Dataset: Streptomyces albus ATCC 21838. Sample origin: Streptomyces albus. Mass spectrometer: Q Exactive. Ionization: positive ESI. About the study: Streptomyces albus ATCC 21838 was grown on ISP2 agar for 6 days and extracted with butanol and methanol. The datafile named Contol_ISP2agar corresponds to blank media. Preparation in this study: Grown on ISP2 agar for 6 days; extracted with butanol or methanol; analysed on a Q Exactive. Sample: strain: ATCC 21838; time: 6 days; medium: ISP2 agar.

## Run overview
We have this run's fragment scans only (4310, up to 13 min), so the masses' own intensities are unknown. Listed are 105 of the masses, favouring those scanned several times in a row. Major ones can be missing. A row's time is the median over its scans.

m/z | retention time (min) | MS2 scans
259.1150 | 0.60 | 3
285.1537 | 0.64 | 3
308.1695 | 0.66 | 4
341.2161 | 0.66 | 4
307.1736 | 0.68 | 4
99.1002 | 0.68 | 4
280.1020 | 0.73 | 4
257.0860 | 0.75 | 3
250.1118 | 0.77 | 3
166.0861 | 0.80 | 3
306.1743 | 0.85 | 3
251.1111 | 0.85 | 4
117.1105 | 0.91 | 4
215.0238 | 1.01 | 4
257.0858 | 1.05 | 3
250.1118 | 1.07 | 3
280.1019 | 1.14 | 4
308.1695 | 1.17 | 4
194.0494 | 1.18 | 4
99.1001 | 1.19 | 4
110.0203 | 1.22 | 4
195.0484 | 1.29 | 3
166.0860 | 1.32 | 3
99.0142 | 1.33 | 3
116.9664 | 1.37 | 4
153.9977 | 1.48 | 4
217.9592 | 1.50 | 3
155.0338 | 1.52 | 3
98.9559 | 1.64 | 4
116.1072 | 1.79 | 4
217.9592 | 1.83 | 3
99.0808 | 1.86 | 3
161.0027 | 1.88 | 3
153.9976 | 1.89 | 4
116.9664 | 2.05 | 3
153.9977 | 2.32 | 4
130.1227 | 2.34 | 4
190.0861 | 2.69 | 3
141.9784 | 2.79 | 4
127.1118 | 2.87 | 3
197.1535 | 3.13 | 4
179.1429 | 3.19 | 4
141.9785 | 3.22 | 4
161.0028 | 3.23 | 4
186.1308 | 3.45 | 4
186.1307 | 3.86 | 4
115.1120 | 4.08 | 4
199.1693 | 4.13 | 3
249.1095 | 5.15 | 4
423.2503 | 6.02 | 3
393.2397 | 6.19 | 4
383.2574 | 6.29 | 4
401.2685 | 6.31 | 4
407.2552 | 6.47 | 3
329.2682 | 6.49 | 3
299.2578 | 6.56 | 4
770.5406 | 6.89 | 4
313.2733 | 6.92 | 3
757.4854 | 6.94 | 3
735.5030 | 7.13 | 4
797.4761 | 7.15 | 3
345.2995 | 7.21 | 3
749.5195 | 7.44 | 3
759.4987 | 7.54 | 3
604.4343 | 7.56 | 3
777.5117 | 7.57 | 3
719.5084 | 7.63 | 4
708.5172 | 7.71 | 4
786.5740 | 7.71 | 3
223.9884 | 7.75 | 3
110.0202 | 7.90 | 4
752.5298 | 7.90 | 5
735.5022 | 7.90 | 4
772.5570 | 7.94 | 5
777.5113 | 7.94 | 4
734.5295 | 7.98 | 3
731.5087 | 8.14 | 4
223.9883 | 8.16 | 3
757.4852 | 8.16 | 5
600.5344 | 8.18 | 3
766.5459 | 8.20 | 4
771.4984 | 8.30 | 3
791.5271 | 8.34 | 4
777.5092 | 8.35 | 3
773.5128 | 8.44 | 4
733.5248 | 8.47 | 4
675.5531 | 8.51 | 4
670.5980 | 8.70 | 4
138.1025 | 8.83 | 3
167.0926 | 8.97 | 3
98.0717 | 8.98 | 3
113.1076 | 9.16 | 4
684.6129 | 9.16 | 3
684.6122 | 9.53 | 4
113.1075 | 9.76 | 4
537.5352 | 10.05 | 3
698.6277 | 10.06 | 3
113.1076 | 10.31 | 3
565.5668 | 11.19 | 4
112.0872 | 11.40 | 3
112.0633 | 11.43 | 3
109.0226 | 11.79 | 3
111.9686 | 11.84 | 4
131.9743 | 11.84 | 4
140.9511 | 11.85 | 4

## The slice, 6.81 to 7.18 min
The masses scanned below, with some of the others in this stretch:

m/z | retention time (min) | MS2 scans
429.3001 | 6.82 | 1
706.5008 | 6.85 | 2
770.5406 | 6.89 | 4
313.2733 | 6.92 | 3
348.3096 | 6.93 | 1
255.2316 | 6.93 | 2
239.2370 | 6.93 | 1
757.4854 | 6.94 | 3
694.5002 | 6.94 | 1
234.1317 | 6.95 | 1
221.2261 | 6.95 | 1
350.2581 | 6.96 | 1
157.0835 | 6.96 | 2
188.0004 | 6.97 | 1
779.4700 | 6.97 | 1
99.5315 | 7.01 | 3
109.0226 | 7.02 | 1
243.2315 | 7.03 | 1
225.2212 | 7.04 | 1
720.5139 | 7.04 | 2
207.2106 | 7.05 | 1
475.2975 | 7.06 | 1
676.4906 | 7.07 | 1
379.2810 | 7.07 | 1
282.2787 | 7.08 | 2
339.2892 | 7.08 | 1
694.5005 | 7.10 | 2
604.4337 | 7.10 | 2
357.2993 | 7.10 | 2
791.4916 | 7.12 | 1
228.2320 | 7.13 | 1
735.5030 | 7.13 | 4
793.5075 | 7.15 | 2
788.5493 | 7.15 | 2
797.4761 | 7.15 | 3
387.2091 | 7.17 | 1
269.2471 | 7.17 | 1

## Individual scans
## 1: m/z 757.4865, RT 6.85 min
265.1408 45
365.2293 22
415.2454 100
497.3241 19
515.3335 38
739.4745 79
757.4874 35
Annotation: Likely formula C42H70O10 ([M+Na]+, ion C42H70NaO10+). Confidence 0.98. Class: Prenol lipids.
Chance of each structure for C42H70O10 [M+Na]+:
  17-Epi-deoxy(O-8)-salinomycin, CCC(C(=O)O)C1CCC(C)C(C(C)C(O)C(C)C(=O)C(CC)C2OC3(C=CCC4(CCC(C)(C5CCC(O)(CC)C(C)O5)O4)O3)C(C)CC2C)O1, p=0.48
  CCC1CCC(C2(C)CCC3(O2)OC2(CCC3=O)OC(C(CC)C(=O)C(C)C(O)C(C)C3OC(C(CC)C(=O)O)CCC3C)C(C)CC2C)OC1C, p=0.22
  CCC(CC(C)C(O)C(C)C1OC(C(CC)C(=O)O)CCC1C)C1OC2(C=CC(=O)C3(CCC(C)(C4CCC(O)(CC)C(C)O4)O3)O2)C(C)CC1C, p=0.05
  other, p=0.25
Peak assignments:
  265.1408 = C13H22NaO4+
  365.2293 = C19H34NaO5+
  415.2454 = C23H36NaO5+
  497.3241 = C29H46NaO5+
  515.3335 = C29H48NaO6+
  739.4745 = C42H68NaO9+ loss of H2O
  757.4874 = C42H70NaO10+ precursor

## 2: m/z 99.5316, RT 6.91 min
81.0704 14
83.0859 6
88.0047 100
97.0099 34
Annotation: Unknown.

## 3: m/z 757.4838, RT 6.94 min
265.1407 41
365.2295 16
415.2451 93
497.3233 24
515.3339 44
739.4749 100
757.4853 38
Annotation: Likely formula C42H70O10 ([M+Na]+, ion C42H70NaO10+). Confidence 0.98. Class: Prenol lipids.
Chance of each structure for C42H70O10 [M+Na]+:
  17-Epi-deoxy(O-8)-salinomycin, CCC(C(=O)O)C1CCC(C)C(C(C)C(O)C(C)C(=O)C(CC)C2OC3(C=CCC4(CCC(C)(C5CCC(O)(CC)C(C)O5)O4)O3)C(C)CC2C)O1, p=0.48
  CCC1CCC(C2(C)CCC3(O2)OC2(CCC3=O)OC(C(CC)C(=O)C(C)C(O)C(C)C3OC(C(CC)C(=O)O)CCC3C)C(C)CC2C)OC1C, p=0.22
  CCC(CC(C)C(O)C(C)C1OC(C(CC)C(=O)O)CCC1C)C1OC2(C=CC(=O)C3(CCC(C)(C4CCC(O)(CC)C(C)O4)O3)O2)C(C)CC1C, p=0.05
  other, p=0.25
Peak assignments:
  265.1407 = C13H22NaO4+
  365.2295 = C19H34NaO5+
  415.2451 = C23H36NaO5+
  497.3233 = C29H46NaO5+
  515.3339 = C29H48NaO6+
  739.4749 = C42H68NaO9+ loss of H2O
  757.4853 = C42H70NaO10+ precursor

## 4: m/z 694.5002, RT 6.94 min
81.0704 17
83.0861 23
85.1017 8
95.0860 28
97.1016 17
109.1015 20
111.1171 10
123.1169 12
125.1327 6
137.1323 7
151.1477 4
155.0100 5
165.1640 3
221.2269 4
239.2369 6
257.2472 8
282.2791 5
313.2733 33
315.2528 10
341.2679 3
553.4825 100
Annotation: Ion formula C36H73NO9P+; adduct and structure open. Confidence 0.99. Class: Glycerophospholipids.
Peak assignments:
  81.0704 = C6H9+
  83.0861 = C6H11+
  85.1017 = C6H13+
  95.0860 = C7H11+
  97.1016 = C7H13+
  109.1015 = C8H13+
  111.1171 = C8H15+
  123.1169 = C9H15+
  125.1327 = C9H17+
  137.1323 = C10H17+
  155.0100 = C3H8O5P+
  239.2369 = C16H31O+
  257.2472 = C16H33O2+
  282.2791 = C18H36NO+
  313.2733 = C19H37O3+
  315.2528 = C18H35O4+
  553.4825 = C34H65O5+

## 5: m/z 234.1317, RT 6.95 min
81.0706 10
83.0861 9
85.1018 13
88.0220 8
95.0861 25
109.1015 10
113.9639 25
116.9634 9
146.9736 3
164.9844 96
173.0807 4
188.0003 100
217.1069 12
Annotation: Losses from the precursor: NH3 to 217.1069. By mass alone: 109.1015 C8H13+, 95.0861 C7H11+, 83.0861 C6H11+, 81.0706 C6H9+.

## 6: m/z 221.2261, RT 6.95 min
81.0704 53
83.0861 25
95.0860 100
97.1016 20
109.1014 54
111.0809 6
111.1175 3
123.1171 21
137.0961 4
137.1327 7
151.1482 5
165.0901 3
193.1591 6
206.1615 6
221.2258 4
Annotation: Ion formula C16H29+; adduct and structure open. Confidence 1.00.
Peak assignments:
  81.0704 = C6H9+
  83.0861 = C6H11+
  95.0860 = C7H11+
  97.1016 = C7H13+
  109.1014 = C8H13+
  123.1171 = C9H15+ loss of C7H14
  137.1327 = C10H17+ loss of C6H12
  151.1482 = C11H19+ loss of C5H10
  221.2258 = C16H29+ precursor

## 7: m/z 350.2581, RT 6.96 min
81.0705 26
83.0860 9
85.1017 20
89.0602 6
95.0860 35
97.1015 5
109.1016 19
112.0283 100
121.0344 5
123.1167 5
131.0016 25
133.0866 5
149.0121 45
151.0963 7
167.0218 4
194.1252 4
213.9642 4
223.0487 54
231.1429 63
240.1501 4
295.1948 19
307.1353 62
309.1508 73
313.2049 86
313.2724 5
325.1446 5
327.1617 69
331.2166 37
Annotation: By mass alone: 133.0866 C6H13O3+, 123.1167 C9H15+, 109.1016 C8H13+, 95.0860 C7H11+, 89.0602 C4H9O2+, 85.1017 C6H13+, 83.0860 C6H11+, 81.0705 C6H9+.

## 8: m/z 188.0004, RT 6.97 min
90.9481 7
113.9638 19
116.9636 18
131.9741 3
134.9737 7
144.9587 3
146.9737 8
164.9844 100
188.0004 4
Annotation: Likely inorganic or metal-containing ion. Confidence 0.80.

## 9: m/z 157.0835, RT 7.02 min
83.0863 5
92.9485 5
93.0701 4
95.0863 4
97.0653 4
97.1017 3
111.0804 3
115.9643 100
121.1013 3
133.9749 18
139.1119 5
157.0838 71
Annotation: Not annotated.

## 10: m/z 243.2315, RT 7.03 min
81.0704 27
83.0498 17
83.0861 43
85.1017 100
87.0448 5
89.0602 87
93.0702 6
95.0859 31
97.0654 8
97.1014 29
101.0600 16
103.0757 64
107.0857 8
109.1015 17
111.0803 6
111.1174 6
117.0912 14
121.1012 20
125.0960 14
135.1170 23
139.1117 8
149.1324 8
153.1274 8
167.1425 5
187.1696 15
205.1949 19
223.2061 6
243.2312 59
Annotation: A weak lead: FA 15:0, C15H30O2, [M+H]+. Confidence 0.64.
Peak assignments:
  81.0704 = C6H9+
  83.0498 = C5H7O+
  83.0861 = C6H11+
  85.1017 = C6H13+
  87.0448 = C4H7O2+
  93.0702 = C7H9+
  95.0859 = C7H11+
  97.0654 = C6H9O+
  97.1014 = C7H13+
  101.0600 = C5H9O2+
  103.0757 = C5H11O2+
  107.0857 = C8H11+
  109.1015 = C8H13+
  111.0803 = C7H11O+
  111.1174 = C8H15+
  117.0912 = C6H13O2+
  121.1012 = C9H13+
  125.0960 = C8H13O+
  187.1696 = C11H23O2+ loss of C4H8
  243.2312 = C15H31O2+ precursor

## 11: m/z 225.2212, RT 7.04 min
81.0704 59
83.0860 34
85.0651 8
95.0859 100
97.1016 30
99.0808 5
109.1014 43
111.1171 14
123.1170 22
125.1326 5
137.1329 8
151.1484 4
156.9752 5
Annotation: Appears at about the same time as scan 10, and the two masses fit one molecule, C15H30O2, as [M+H]+ there and [M+H-H2O]+ here. That would make the ion C15H29O+.
Peak assignments:
  81.0704 = C6H9+
  83.0860 = C6H11+
  85.0651 = C5H9O+
  95.0859 = C7H11+
  97.1016 = C7H13+
  99.0808 = C6H11O+
  109.1014 = C8H13+
  111.1171 = C8H15+
  123.1170 = C9H15+
  125.1326 = C9H17+
  137.1329 = C10H17+ loss of C5H12O

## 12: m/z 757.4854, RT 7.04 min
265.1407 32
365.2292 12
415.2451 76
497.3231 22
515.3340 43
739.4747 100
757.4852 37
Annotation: Likely formula C42H70O10 ([M+Na]+, ion C42H70NaO10+). Confidence 0.98. Class: Prenol lipids.
Chance of each structure for C42H70O10 [M+Na]+:
  17-Epi-deoxy(O-8)-salinomycin, CCC(C(=O)O)C1CCC(C)C(C(C)C(O)C(C)C(=O)C(CC)C2OC3(C=CCC4(CCC(C)(C5CCC(O)(CC)C(C)O5)O4)O3)C(C)CC2C)O1, p=0.48
  CCC1CCC(C2(C)CCC3(O2)OC2(CCC3=O)OC(C(CC)C(=O)C(C)C(O)C(C)C3OC(C(CC)C(=O)O)CCC3C)C(C)CC2C)OC1C, p=0.22
  CCC(CC(C)C(O)C(C)C1OC(C(CC)C(=O)O)CCC1C)C1OC2(C=CC(=O)C3(CCC(C)(C4CCC(O)(CC)C(C)O4)O3)O2)C(C)CC1C, p=0.05
  other, p=0.25
Peak assignments:
  265.1407 = C13H22NaO4+
  365.2292 = C19H34NaO5+
  415.2451 = C23H36NaO5+
  497.3231 = C29H46NaO5+
  515.3340 = C29H48NaO6+
  739.4747 = C42H68NaO9+ loss of H2O
  757.4852 = C42H70NaO10+ precursor

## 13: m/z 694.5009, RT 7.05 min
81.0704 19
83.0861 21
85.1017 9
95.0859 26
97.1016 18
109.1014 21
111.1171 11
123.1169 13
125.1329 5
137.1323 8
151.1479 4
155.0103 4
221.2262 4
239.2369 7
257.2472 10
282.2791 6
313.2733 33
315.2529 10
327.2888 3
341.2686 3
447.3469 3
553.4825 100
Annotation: Ion formula C36H73NO9P+; adduct and structure open. Confidence 0.99. Class: Glycerophospholipids.
Peak assignments:
  81.0704 = C6H9+
  83.0861 = C6H11+
  85.1017 = C6H13+
  95.0859 = C7H11+
  97.1016 = C7H13+
  109.1014 = C8H13+
  111.1171 = C8H15+
  123.1169 = C9H15+
  125.1329 = C9H17+
  137.1323 = C10H17+
  151.1479 = C11H19+
  155.0103 = C3H8O5P+
  239.2369 = C16H31O+
  257.2472 = C16H33O2+
  282.2791 = C18H36NO+
  313.2733 = C19H37O3+
  315.2529 = C18H35O4+
  553.4825 = C34H65O5+

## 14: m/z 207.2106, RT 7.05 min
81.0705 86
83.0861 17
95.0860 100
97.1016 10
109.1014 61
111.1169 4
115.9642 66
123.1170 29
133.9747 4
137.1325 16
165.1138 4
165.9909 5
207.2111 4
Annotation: Ion formula C15H27+; adduct and structure open. Confidence 0.99.
Peak assignments:
  81.0705 = C6H9+
  83.0861 = C6H11+
  95.0860 = C7H11+
  97.1016 = C7H13+
  109.1014 = C8H13+ loss of C7H14
  123.1170 = C9H15+ loss of C6H12
  137.1325 = C10H17+ loss of C5H10
  207.2111 = C15H27+ precursor

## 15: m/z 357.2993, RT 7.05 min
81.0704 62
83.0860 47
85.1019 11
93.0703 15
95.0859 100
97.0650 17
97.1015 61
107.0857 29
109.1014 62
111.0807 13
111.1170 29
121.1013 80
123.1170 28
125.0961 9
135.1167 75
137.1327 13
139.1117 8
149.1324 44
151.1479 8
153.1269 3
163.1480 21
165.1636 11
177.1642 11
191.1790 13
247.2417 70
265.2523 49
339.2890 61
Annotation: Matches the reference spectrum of MG 18:1: C21H40O4, ion [M+H]+. Double-bond position and branching are not determined. Belongs to monoacylglycerol.
Peak assignments:
  81.0704 = C6H9+
  83.0860 = C6H11+
  85.1019 = C6H13+
  93.0703 = C7H9+
  95.0859 = C7H11+
  97.0650 = C6H9O+
  97.1015 = C7H13+
  107.0857 = C8H11+
  109.1014 = C8H13+
  111.0807 = C7H11O+
  111.1170 = C8H15+
  121.1013 = C9H13+
  123.1170 = C9H15+
  125.0961 = C8H13O+
  135.1167 = C10H15+
  137.1327 = C10H17+
  139.1117 = C9H15O+
  149.1324 = C11H17+
  151.1479 = C11H19+
  153.1269 = C10H17O+
  163.1480 = C12H19+
  165.1636 = C12H21+
  177.1642 = C13H21+
  191.1790 = C14H23+
  247.2417 = C18H31+
  265.2523 = C18H33O+ loss of C3H8O3
  339.2890 = C21H39O3+ loss of H2O

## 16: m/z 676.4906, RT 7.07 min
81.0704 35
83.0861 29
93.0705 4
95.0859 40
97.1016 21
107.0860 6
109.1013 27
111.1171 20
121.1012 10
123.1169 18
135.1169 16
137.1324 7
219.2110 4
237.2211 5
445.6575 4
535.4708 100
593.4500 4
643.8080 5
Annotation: phosphatidylethanolamine; PE 31:1; C36H70NO8P; [M+H]+. Sum composition; the individual chains are not resolved.
Peak assignments:
  81.0704 = C6H9+
  83.0861 = C6H11+
  93.0705 = C7H9+
  95.0859 = C7H11+
  97.1016 = C7H13+
  107.0860 = C8H11+
  109.1013 = C8H13+
  111.1171 = C8H15+
  121.1012 = C9H13+
  123.1169 = C9H15+
  135.1169 = C10H15+
  137.1324 = C10H17+
  219.2110 = C16H27+
  237.2211 = C16H29O+

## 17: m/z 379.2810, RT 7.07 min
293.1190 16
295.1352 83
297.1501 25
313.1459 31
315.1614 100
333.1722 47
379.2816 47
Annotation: Comes out with scan 15, and the two masses fit one molecule, C21H40O4, as [M+H]+ there and [M+Na]+ here. So this ion is probably C21H40NaO4+.

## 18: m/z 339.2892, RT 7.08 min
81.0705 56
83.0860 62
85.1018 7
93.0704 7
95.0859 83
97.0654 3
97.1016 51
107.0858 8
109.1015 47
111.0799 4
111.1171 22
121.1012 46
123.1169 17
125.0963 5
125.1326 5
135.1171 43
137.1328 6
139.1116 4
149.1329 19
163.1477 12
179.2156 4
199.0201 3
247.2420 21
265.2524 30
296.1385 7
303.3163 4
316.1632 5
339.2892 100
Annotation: Appears at about the same time as scan 15, and together they fit one molecule, C21H40O4, as [M+H]+ there and [M+H-H2O]+ here. The ion is then C21H39O3+.
Peak assignments:
  81.0705 = C6H9+
  83.0860 = C6H11+
  85.1018 = C6H13+
  93.0704 = C7H9+
  95.0859 = C7H11+
  97.1016 = C7H13+
  107.0858 = C8H11+
  109.1015 = C8H13+
  111.0799 = C7H11O+
  111.1171 = C8H15+
  121.1012 = C9H13+
  123.1169 = C9H15+
  125.0963 = C8H13O+
  125.1326 = C9H17+
  135.1171 = C10H15+
  137.1328 = C10H17+
  139.1116 = C9H15O+
  149.1329 = C11H17+
  163.1477 = C12H19+
  247.2420 = C18H31+ loss of C3H8O3
  265.2524 = C18H33O+ loss of C3H6O2
  339.2892 = C21H39O3+ precursor

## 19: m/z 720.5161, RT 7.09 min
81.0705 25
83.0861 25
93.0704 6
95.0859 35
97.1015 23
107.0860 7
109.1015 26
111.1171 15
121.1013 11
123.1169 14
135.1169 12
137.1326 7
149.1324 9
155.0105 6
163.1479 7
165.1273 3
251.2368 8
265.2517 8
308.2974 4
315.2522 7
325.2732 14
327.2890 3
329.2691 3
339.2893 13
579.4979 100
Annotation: Ion formula C38H75NO9P+; adduct and structure open. Confidence 0.96. Class: Glycerophospholipids.
Peak assignments:
  81.0705 = C6H9+
  83.0861 = C6H11+
  93.0704 = C7H9+
  95.0859 = C7H11+
  97.1015 = C7H13+
  107.0860 = C8H11+
  109.1015 = C8H13+
  111.1171 = C8H15+
  121.1013 = C9H13+
  123.1169 = C9H15+
  135.1169 = C10H15+
  137.1326 = C10H17+
  149.1324 = C11H17+
  155.0105 = C3H8O5P+
  163.1479 = C12H19+
  251.2368 = C17H31O+
  325.2732 = C20H37O3+
  339.2893 = C21H39O3+
  579.4979 = C36H67O5+

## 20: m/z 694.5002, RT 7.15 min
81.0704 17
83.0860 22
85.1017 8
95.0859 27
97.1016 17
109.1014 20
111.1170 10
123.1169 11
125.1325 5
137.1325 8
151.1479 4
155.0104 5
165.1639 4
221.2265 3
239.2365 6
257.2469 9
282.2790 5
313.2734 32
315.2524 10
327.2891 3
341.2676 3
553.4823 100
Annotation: Ion formula C36H73NO9P+; adduct and structure open. Confidence 0.99. Class: Glycerophospholipids.
Peak assignments:
  81.0704 = C6H9+
  83.0860 = C6H11+
  85.1017 = C6H13+
  95.0859 = C7H11+
  97.1016 = C7H13+
  109.1014 = C8H13+
  111.1170 = C8H15+
  123.1169 = C9H15+
  125.1325 = C9H17+
  137.1325 = C10H17+
  155.0104 = C3H8O5P+
  239.2365 = C16H31O+
  282.2790 = C18H36NO+
  313.2734 = C19H37O3+
  315.2524 = C18H35O4+
  553.4823 = C34H65O5+

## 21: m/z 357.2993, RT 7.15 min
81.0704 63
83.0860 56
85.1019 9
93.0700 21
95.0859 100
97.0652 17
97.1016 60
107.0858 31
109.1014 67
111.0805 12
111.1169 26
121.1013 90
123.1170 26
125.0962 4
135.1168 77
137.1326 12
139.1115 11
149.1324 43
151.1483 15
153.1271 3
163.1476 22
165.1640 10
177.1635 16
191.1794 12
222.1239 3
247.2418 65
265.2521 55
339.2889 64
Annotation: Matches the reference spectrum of MG 18:1: C21H40O4, ion [M+H]+. The chain is known only by its carbons and double bonds. Belongs to monoacylglycerol.
Peak assignments:
  81.0704 = C6H9+
  83.0860 = C6H11+
  85.1019 = C6H13+
  93.0700 = C7H9+
  95.0859 = C7H11+
  97.0652 = C6H9O+
  97.1016 = C7H13+
  107.0858 = C8H11+
  109.1014 = C8H13+
  111.0805 = C7H11O+
  111.1169 = C8H15+
  121.1013 = C9H13+
  123.1170 = C9H15+
  125.0962 = C8H13O+
  135.1168 = C10H15+
  137.1326 = C10H17+
  139.1115 = C9H15O+
  149.1324 = C11H17+
  151.1483 = C11H19+
  153.1271 = C10H17O+
  163.1476 = C12H19+
  165.1640 = C12H21+
  177.1635 = C13H21+
  191.1794 = C14H23+
  247.2418 = C18H31+
  265.2521 = C18H33O+ loss of C3H8O3
  339.2889 = C21H39O3+ loss of H2O

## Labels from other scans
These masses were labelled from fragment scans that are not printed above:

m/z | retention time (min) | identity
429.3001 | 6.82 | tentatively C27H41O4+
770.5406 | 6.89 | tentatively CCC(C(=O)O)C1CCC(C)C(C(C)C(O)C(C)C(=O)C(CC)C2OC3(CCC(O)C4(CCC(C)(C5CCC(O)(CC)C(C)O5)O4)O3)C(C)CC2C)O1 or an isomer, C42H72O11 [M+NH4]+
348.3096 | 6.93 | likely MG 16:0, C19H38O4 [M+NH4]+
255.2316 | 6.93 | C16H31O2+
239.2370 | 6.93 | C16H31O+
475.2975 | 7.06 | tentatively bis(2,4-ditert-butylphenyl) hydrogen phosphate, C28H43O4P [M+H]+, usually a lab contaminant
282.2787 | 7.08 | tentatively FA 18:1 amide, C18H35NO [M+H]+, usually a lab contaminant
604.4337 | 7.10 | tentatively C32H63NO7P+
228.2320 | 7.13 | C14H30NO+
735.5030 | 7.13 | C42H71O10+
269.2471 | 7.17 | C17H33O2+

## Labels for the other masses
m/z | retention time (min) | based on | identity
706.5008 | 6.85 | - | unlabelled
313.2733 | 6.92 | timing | probably [M+H-H2O]+ of the molecule that gives 348.3096 (likely MG 16:0)
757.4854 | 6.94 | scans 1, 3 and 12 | probably C42H70O10 [M+Na]+
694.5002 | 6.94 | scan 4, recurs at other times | C36H73NO9P+ (perhaps background, or a peak's tail)
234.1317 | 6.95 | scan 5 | unlabelled
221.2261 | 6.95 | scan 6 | C16H29+
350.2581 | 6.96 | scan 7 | unlabelled
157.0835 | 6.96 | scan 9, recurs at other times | unlabelled (perhaps background, or a peak's tail)
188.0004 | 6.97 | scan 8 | probably an inorganic or metal-containing ion
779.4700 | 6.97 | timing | probably [M+2Na-H]+ of the molecule that gives 757.4854 (C42H70O10)
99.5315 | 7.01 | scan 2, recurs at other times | unlabelled (perhaps background, or a peak's tail)
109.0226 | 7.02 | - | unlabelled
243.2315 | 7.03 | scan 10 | tentatively FA 15:0, C15H30O2 [M+H]+
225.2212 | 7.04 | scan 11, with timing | probably [M+H-H2O]+ of the molecule that gives 243.2315 (tentatively FA 15:0)
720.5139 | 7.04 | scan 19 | C38H75NO9P+
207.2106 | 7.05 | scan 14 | C15H27+
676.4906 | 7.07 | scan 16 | PE 31:1, C36H70NO8P [M+H]+
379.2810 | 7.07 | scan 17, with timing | probably [M+Na]+ of the molecule that gives 357.2993 (putatively MG 18:1)
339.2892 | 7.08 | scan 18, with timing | probably [M+H-H2O]+ of the molecule that gives 357.2993 (putatively MG 18:1)
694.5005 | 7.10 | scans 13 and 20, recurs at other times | C36H73NO9P+ (perhaps background, or a peak's tail)
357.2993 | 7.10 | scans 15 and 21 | putatively MG 18:1, C21H40O4 [M+H]+
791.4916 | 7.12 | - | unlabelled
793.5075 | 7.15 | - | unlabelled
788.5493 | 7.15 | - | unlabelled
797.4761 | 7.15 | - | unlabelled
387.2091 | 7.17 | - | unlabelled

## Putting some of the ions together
- At 6.93 min, 2 masses probably come from one molecule, likely MG 16:0 (C19H38O4): 348.3096 [M+NH4]+ and 313.2733 [M+H-H2O]+.
- At 6.94 min, 2 masses probably come from one molecule, C42H70O10: 757.4854 [M+Na]+ and 779.4700 [M+2Na-H]+.
- At 7.03 min, 2 masses probably come from one molecule, tentatively FA 15:0 (C15H30O2): 243.2315 [M+H]+ and 225.2212 [M+H-H2O]+.
- At 7.10 min, 3 masses probably come from one molecule, putatively MG 18:1 (C21H40O4): 357.2993 [M+H]+, 379.2810 [M+Na]+ and 339.2892 [M+H-H2O]+.